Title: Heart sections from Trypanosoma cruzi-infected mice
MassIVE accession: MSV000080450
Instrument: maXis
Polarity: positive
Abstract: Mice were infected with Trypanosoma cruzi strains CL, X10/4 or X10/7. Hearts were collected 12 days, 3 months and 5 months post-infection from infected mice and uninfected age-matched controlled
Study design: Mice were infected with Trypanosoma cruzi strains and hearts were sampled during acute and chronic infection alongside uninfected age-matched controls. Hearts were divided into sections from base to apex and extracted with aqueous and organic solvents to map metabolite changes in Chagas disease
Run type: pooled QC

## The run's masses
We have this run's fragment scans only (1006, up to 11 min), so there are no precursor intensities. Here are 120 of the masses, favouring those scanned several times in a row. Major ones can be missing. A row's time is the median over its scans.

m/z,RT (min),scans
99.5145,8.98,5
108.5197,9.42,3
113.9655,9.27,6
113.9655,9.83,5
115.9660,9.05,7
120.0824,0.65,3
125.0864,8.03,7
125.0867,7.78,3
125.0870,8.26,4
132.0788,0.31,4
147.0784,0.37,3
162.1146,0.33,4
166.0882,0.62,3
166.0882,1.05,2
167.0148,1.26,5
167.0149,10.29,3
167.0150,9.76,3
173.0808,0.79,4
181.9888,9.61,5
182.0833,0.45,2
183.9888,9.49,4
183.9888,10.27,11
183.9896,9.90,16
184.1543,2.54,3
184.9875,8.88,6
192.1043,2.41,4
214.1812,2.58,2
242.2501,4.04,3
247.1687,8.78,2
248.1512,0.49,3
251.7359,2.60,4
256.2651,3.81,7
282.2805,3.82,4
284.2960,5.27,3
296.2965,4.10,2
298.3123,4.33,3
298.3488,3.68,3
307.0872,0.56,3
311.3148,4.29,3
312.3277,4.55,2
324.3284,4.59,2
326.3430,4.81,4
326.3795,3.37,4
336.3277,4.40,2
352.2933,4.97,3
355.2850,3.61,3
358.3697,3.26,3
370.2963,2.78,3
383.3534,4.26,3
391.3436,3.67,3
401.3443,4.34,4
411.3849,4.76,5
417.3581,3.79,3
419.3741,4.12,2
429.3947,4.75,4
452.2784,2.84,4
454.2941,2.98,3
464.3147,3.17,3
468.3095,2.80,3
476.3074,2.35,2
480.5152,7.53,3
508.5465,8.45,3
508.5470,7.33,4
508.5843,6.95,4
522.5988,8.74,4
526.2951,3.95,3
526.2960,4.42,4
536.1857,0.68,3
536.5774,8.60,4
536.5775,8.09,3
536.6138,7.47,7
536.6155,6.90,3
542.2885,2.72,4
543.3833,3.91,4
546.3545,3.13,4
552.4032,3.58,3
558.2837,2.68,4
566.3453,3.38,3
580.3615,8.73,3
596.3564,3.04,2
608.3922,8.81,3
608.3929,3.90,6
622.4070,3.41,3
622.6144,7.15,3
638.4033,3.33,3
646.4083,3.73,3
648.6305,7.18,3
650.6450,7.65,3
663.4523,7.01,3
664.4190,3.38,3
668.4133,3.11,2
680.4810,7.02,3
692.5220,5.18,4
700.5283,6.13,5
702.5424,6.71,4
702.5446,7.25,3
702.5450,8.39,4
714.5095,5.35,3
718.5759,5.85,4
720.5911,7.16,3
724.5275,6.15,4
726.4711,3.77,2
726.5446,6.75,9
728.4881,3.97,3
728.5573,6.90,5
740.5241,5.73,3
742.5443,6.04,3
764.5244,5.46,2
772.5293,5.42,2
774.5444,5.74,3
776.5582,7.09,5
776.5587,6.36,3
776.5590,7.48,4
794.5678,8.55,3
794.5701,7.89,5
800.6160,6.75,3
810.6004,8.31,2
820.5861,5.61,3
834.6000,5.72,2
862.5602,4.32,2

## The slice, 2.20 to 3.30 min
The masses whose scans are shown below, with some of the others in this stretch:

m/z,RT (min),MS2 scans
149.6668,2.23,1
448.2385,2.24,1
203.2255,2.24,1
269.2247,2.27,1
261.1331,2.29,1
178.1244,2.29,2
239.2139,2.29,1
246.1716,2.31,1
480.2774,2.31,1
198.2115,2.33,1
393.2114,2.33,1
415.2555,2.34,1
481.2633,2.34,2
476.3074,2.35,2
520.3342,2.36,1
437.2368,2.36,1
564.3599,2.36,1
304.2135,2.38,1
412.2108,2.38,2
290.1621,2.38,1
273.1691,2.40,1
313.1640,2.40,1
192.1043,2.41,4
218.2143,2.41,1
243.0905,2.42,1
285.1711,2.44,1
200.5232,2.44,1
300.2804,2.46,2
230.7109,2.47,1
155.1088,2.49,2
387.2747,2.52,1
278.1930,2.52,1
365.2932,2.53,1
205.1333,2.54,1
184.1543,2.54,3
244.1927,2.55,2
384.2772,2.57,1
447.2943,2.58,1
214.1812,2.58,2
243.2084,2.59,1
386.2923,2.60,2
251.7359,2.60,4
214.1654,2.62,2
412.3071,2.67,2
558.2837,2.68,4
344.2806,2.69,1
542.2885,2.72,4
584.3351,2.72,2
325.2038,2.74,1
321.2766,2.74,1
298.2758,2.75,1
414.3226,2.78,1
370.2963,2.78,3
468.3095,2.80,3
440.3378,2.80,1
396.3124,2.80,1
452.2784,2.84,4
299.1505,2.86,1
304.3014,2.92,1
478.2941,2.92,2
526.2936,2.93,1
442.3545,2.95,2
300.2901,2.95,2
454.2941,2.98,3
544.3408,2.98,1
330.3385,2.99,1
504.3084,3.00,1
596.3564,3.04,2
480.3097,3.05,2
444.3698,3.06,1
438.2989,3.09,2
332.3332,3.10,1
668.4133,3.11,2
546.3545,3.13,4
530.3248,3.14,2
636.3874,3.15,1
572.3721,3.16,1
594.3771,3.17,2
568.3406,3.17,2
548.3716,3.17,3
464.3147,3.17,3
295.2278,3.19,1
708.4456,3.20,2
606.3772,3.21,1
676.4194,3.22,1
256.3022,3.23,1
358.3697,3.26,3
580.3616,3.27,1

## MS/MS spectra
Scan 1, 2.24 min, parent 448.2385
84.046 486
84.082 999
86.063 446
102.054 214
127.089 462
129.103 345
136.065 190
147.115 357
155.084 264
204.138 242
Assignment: Low-mass fragments fit 102.054 C4H8NO2+, 84.082 C5H10N+, 84.046 C4H6NO+. Possible markers: 84.082 (lysine or pipecolate immonium), 84.046 (glutamate or glutamine fragment). Formula: undetermined. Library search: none.

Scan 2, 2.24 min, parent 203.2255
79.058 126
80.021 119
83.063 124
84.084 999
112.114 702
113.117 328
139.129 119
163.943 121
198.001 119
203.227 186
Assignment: Tentative composition C10H27N4+. A better scan would help confirm this. Much of the strong signal is not assigned to this ion.

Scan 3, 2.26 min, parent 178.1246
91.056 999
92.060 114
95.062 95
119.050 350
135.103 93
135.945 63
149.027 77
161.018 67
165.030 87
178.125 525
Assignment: Composition C11H16NO+; not identified further. A better scan would help confirm this.
Ranked candidates for C11H16NO [M]+: (2-formylphenyl)methyl-trimethylazanium, C[N+](C)(C)Cc1ccccc1C=O (0.18); trimethyl(phenacyl)azanium, C[N+](C)(C)CC(=O)c1ccccc1 (0.16); trimethyl-(4-methylbenzoyl)azanium, Cc1ccc(C(=O)[N+](C)(C)C)cc1 (0.10); not listed (0.56)
Annotated peaks: 91.056 C7H7+ loss of C4H9NO; 119.050 C8H7O+ loss of C3H9N; 178.125 precursor

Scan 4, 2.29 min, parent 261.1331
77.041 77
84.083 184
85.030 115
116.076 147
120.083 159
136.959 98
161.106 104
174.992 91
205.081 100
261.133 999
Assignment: Low-mass fragments fit 85.030 C4H5O2+. Formula: undetermined. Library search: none.

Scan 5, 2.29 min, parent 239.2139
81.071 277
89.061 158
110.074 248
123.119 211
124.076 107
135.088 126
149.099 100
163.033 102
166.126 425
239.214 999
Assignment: Low-mass fragments fit 123.119 C9H15+, 81.071 C6H9+. Formula: undetermined. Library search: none.

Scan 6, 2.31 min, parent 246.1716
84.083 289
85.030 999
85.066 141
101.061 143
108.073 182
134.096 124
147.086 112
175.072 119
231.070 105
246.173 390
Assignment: Tentative composition C12H24NO4+.
Annotated peaks: 85.030 C4H5O2+; 85.066 C5H9O+; 101.061 C5H9O2+; 134.096 C9H12N+

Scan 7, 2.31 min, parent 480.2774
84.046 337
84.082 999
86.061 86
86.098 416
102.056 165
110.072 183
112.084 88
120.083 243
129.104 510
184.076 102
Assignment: Low-mass fragments fit 102.056 C4H8NO2+, 86.061 C4H8NO+, 84.082 C5H10N+, 84.046 C4H6NO+. Possible markers: 84.082 (lysine or pipecolate immonium), 84.046 (glutamate or glutamine fragment). Formula: undetermined. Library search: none.

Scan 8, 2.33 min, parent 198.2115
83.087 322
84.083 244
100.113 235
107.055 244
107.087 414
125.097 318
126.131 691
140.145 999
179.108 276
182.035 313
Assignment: Low-mass fragments fit 140.145 C9H18N+. Formula: undetermined. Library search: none.

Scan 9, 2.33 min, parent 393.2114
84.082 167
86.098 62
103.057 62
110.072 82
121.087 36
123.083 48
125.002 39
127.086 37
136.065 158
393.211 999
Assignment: Low-mass fragments fit 86.098 C5H12N+, 84.082 C5H10N+. Possible markers: 86.098 (leucine or isoleucine immonium), 84.082 (lysine or pipecolate immonium). Formula: undetermined. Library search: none.

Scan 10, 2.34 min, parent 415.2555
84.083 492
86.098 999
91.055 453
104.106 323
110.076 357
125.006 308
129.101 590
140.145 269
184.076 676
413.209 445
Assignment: Low-mass fragments fit 140.145 C9H18N+, 104.106 C5H14NO+, 86.098 C5H12N+. Possible markers: 104.106 (choline). Formula: undetermined. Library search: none.

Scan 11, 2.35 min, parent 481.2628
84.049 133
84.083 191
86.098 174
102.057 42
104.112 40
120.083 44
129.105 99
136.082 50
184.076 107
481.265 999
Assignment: Tentative composition C21H42N2O8P+. Another ion of the same compound would help confirm this.

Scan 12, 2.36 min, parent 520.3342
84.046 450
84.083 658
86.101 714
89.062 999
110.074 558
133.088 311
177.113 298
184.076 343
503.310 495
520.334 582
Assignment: Losses from the precursor: NH3 to 503.310. Low-mass fragments fit 84.046 C4H6NO+. Possible markers: 84.046 (glutamate or glutamine fragment). Formula: undetermined. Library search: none.

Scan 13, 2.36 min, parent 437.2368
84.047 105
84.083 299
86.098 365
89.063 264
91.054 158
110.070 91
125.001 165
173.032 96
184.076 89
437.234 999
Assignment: Low-mass fragments fit 86.098 C5H12N+. Formula: undetermined. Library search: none.

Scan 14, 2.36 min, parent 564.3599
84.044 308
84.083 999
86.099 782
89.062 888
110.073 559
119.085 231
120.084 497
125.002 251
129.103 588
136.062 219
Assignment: Tentative composition C24H54NO13+. A better scan would help confirm this. Much of the strong signal is not assigned to this ion.

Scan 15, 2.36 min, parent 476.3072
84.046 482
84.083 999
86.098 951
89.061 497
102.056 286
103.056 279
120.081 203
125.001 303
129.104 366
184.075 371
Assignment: Low-mass fragments fit 102.056 C4H8NO2+, 89.061 C4H9O2+, 86.098 C5H12N+. Possible markers: 89.061 (polyethylene glycol unit). Formula: undetermined. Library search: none.

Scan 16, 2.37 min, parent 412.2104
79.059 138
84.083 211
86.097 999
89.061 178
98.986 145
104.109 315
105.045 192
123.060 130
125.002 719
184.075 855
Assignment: Ion C17H35NO8P+, likely [M+H]+ of C17H34NO8P; structure open. A better scan would help confirm this.
Annotated peaks: 86.097 C5H12N+; 89.061 C4H9O2+; 98.986 H4O4P+; 104.109 C5H14NO+

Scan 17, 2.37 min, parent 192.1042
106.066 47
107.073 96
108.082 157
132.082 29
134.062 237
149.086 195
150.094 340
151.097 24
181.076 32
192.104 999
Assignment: Composition C11H14NO2+; not identified further. A better scan would help confirm this.

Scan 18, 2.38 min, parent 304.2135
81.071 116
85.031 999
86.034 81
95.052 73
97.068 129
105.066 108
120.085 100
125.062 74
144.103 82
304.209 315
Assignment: Composition C15H30NO5+; not identified further. A better scan would help confirm this. Much of the strong signal is not assigned to this ion.

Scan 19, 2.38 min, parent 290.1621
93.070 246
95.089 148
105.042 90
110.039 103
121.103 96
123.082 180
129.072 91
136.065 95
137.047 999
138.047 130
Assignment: Tentative composition C13H24NO6+. A better scan would help confirm this.
Annotated peaks: 93.070 C7H9+; 123.082 C8H11O+

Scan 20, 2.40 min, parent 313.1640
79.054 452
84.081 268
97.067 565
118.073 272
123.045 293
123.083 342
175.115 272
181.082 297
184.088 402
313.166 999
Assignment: Low-mass fragments fit 84.081 C5H10N+. Possible markers: 84.081 (lysine or pipecolate immonium). Formula: undetermined. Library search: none.

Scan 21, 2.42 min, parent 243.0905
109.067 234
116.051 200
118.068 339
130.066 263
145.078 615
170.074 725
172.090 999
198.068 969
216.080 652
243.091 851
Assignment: Composition C12H11N4O2+; not identified further. A better scan would help confirm this.

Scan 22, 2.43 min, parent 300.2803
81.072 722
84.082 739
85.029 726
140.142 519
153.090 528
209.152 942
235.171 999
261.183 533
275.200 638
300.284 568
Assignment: Low-mass fragments fit 85.029 C4H5O2+, 84.082 C5H10N+. Possible markers: 84.082 (lysine or pipecolate immonium). Formula: undetermined. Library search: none.

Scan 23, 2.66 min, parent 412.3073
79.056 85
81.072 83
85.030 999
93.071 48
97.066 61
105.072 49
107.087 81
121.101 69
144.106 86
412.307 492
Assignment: Composition C23H42NO5+; not identified further.
Annotated peaks: 81.072 C6H9+; 85.030 C4H5O2+; 93.071 C7H9+; 97.066 C6H9O+; 107.087 C8H11+; 121.101 C9H13+; 412.307 precursor

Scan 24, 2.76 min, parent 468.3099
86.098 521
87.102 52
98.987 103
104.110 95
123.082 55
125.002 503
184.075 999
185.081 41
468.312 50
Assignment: C22H46NO7P, [M+H]+: LPC 14:0 or an isomer (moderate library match).
Annotated peaks: 86.098 C5H12N+; 468.312 precursor

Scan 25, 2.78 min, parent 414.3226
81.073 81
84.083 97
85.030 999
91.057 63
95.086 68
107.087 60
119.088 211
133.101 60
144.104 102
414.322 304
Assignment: Lipid: CAR 16:1;O (C23H43NO5, [M+H]+).
Annotated peaks: 84.083 C5H10N+; 85.030 C4H5O2+; 95.086 C7H11+; 107.087 C8H11+; 133.101 C10H13+; 144.104 C7H14NO2+; 414.322 precursor

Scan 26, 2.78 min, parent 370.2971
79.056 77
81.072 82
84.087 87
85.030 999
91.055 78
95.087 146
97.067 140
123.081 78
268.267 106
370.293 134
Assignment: Composition C21H40NO4+; not identified further.
Annotated peaks: 81.072 C6H9+; 85.030 C4H5O2+; 91.055 C7H7+; 95.087 C7H11+; 97.067 C6H9O+; 123.081 C8H11O+; 370.293 precursor

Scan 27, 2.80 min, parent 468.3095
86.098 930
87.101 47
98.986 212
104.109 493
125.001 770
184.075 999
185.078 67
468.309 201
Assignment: [M+H]+ of LPC 14:0, C22H46NO7P; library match, given at the level the spectrum supports. The spectrum gives chain length, not branching or attachment site.
Annotated peaks: 86.098 C5H12N+; 98.986 H4O4P+; 104.109 C5H14NO+; 468.309 precursor

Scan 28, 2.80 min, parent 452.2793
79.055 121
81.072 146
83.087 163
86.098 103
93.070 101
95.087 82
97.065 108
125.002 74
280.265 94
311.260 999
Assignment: Comes out with scan 25, and the two masses fit one molecule, C23H43NO5, as [M+H]+ there and [M+K]+ here. Going by this scan only: lysophosphatidylethanolamine; LPE 16:1; C21H42NO7P; [M+H]+.
Annotated peaks: 79.055 C6H7+; 83.087 C6H11+; 93.070 C7H9+; 95.087 C7H11+; 97.065 C6H9O+; 280.265 C18H34NO+; 311.260 C19H35O3+

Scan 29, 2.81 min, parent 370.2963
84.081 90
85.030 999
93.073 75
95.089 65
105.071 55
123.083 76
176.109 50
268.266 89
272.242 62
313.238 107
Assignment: Composition C21H40NO4+; not identified further.
Annotated peaks: 84.081 C5H10N+; 85.030 C4H5O2+; 105.071 C8H9+; 176.109 C11H14NO+; 268.266 C17H34NO+; 313.238 C18H33O4+ loss of C3H7N

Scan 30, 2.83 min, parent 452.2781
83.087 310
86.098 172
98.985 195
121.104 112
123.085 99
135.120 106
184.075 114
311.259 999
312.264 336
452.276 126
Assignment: Comes out with scan 25, and together they fit one molecule, C23H43NO5, as [M+H]+ there and [M+K]+ here. Without that clue: Composition C21H43NO7P+; not identified further.
Annotated peaks: 83.087 C6H11+; 86.098 C5H12N+; 98.985 H4O4P+; 311.259 C19H35O3+; 452.276 precursor

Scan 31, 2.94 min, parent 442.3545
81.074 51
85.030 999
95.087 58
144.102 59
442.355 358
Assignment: CAR 18:1;O, C25H47NO5, [M+H]+; acylcarnitine by its class-specific fragments. The places of the oxygens and of any double bond are not determined.
Annotated peaks: 85.030 C4H5O2+; 95.087 C7H11+; 144.102 C7H14NO2+; 442.355 precursor

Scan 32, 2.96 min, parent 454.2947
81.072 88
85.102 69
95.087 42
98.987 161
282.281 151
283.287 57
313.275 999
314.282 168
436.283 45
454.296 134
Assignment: [M+H]+ of LPE 16:0, C21H44NO7P (rule-based lipid annotation).
Annotated peaks: 85.102 C6H13+; 95.087 C7H11+; 282.281 C18H36NO+; 313.275 C19H37O3+; 436.283 C21H43NO6P+ loss of H2O; 454.296 precursor

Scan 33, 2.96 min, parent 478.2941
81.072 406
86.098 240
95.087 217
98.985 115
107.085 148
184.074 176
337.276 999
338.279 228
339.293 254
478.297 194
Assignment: Composition C23H45NO7P+; not identified further.
Annotated peaks: 81.072 C6H9+; 86.098 C5H12N+; 95.087 C7H11+; 98.985 H4O4P+; 107.085 C8H11+; 337.276 C21H37O3+; 339.293 C21H39O3+

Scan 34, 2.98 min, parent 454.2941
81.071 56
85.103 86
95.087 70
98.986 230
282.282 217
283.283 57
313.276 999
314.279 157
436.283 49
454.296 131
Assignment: Lipid: LPE 16:0 (C21H44NO7P, [M+H]+).
Annotated peaks: 81.071 C6H9+; 85.103 C6H13+; 95.087 C7H11+; 282.282 C18H36NO+; 313.276 C19H37O3+; 436.283 C21H43NO6P+ loss of H2O; 454.296 precursor

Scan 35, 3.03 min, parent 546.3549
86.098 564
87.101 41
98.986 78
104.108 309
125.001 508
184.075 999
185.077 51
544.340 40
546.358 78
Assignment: Level 3: LPC 20:3 | C28H52NO7P | [M+H]+.
Annotated peaks: 86.098 C5H12N+; 104.108 C5H14NO+; 546.358 precursor

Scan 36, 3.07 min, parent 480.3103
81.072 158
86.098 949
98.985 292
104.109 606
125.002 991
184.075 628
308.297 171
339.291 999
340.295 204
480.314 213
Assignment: Composition C23H47NO7P+; not identified further.
Annotated peaks: 86.098 C5H12N+; 98.985 H4O4P+; 104.109 C5H14NO+; 308.297 C20H38NO+; 339.291 C21H39O3+; 480.314 precursor

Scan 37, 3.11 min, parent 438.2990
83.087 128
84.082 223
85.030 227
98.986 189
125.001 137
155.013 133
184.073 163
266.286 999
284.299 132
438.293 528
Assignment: Composition C21H45NO6P+; not identified further.
Annotated peaks: 83.087 C6H11+; 84.082 C5H10N+; 85.030 C4H5O2+; 184.073 C5H15NO4P+; 266.286 C18H36N+; 438.293 precursor

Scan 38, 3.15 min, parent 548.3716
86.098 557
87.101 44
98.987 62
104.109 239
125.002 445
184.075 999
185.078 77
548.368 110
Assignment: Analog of LPC 20:1 or its isomer PC O-20:1; mass difference -2.0157, -H2. Ion C28H55NO7P+, neutral C28H54NO7P. Likely change: two fewer hydrogens (one more ring or double bond).
Annotated peaks: 86.098 C5H12N+; 104.109 C5H14NO+

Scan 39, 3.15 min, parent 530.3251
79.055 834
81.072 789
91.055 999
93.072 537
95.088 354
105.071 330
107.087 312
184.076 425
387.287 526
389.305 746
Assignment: Composition C27H49NO7P+; not identified further. Likely class: Glycerophospholipids.
Annotated peaks: 79.055 C6H7+; 81.072 C6H9+; 91.055 C7H7+; 105.071 C8H9+; 107.087 C8H11+; 184.076 C12H10NO+; 387.287 C25H39O3+; 389.305 C25H41O3+

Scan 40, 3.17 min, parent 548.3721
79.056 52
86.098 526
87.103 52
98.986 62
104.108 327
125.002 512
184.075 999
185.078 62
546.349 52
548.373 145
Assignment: lysophosphatidylcholine; LPC 20:2; C28H54NO7P; [M+H]+. The chain is known only by its carbons and double bonds.
Annotated peaks: 86.098 C5H12N+; 104.108 C5H14NO+; 548.373 precursor

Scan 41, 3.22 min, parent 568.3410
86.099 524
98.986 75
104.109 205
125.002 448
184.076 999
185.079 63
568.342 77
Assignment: Elutes with scan 35, and together they fit one molecule, C28H52NO7P, as [M+H]+ there and [M+Na]+ here. Without that clue: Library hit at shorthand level: LPC 22:6 | C30H50NO7P | [M+H]+. Double-bond position and branching are not determined.
Annotated peaks: 104.109 C5H14NO+; 568.342 precursor

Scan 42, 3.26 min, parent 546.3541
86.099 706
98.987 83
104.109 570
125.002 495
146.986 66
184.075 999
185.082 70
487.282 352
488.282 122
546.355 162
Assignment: Composition C26H54NNaO7P+; not identified further. Likely class: Glycerophospholipids.
Annotated peaks: 104.109 C5H14NO+; 146.986 C4H4O4P+; 185.082 C9H13O4+; 487.282 C23H45NaO7P+ loss of C3H9N; 546.355 precursor

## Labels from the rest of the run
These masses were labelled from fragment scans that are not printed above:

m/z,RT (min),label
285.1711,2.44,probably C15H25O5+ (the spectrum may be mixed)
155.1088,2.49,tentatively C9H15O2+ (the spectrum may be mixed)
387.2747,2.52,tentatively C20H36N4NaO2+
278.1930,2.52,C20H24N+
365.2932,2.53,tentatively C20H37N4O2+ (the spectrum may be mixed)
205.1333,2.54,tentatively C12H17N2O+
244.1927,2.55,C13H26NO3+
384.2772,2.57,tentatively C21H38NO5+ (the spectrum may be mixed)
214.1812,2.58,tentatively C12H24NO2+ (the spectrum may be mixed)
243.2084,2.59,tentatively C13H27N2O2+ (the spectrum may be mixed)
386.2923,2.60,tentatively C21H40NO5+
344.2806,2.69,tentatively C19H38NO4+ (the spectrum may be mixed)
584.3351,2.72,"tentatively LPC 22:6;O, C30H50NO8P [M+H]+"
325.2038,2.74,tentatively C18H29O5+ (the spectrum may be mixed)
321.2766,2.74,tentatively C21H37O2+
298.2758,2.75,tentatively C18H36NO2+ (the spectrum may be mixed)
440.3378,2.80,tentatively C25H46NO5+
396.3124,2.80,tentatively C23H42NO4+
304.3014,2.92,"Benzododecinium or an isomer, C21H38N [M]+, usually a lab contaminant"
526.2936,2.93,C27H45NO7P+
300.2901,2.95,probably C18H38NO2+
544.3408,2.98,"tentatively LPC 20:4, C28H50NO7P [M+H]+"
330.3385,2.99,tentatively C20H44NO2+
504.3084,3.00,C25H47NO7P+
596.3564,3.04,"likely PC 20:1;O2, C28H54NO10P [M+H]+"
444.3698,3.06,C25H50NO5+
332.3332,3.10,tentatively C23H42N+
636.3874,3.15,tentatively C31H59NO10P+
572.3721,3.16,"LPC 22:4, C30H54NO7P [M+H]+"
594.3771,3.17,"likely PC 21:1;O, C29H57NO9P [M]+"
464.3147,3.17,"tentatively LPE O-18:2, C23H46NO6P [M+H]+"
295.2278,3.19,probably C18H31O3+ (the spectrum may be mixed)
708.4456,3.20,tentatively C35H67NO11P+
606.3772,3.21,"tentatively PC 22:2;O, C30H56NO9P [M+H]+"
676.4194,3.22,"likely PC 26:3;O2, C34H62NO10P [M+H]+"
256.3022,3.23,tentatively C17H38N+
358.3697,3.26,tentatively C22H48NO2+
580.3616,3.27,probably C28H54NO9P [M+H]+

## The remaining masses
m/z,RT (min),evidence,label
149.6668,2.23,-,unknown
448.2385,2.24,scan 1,unknown
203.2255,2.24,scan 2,tentatively C10H27N4+ (the spectrum may be mixed)
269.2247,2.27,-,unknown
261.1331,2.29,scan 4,unknown
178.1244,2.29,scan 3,probably C11H16NO+
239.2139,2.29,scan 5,unknown
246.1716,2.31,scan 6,tentatively C12H24NO4+
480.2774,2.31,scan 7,unknown
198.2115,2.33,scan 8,unknown
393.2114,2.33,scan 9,unknown
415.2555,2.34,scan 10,unknown
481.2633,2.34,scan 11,tentatively C21H42N2O8P+
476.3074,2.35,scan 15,unknown
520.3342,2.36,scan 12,unknown
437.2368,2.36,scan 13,unknown
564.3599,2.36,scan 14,tentatively C24H54NO13+ (the spectrum may be mixed)
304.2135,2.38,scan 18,probably C15H30NO5+ (the spectrum may be mixed)
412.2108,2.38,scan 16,probably C17H34NO8P [M+H]+
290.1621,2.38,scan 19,tentatively C13H24NO6+
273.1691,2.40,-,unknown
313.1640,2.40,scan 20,unknown
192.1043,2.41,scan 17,probably C11H14NO2+
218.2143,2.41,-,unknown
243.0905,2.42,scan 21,probably C12H11N4O2+
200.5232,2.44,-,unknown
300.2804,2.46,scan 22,unknown
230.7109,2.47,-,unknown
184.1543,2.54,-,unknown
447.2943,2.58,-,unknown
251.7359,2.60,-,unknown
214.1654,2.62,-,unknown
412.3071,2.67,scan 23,C23H42NO5+
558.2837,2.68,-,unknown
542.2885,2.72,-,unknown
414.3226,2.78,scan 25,"CAR 16:1;O, C23H43NO5 [M+H]+"
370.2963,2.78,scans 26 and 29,C21H40NO4+
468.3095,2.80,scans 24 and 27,"putatively LPC 14:0, C22H46NO7P [M+H]+"
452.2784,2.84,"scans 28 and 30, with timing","LPE 16:1, C21H42NO7P [M+H]+, though it may just be [M+K]+ of the molecule that gives 414.3226 (CAR 16:1;O)"
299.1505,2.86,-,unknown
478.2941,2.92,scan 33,C23H45NO7P+
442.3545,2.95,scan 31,"CAR 18:1;O, C25H47NO5 [M+H]+"
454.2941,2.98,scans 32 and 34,"LPE 16:0, C21H44NO7P [M+H]+"
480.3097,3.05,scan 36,C23H47NO7P+
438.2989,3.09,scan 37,C21H45NO6P+
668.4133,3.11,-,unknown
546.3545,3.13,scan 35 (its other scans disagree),"LPC 20:3, C28H52NO7P [M+H]+"
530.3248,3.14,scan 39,C27H49NO7P+
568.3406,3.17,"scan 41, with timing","putatively LPC 22:6, C30H50NO7P [M+H]+, though it may just be [M+Na]+ of the molecule that gives 546.3545 (LPC 20:3)"
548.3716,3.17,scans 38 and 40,"LPC 20:2, C28H54NO7P [M+H]+"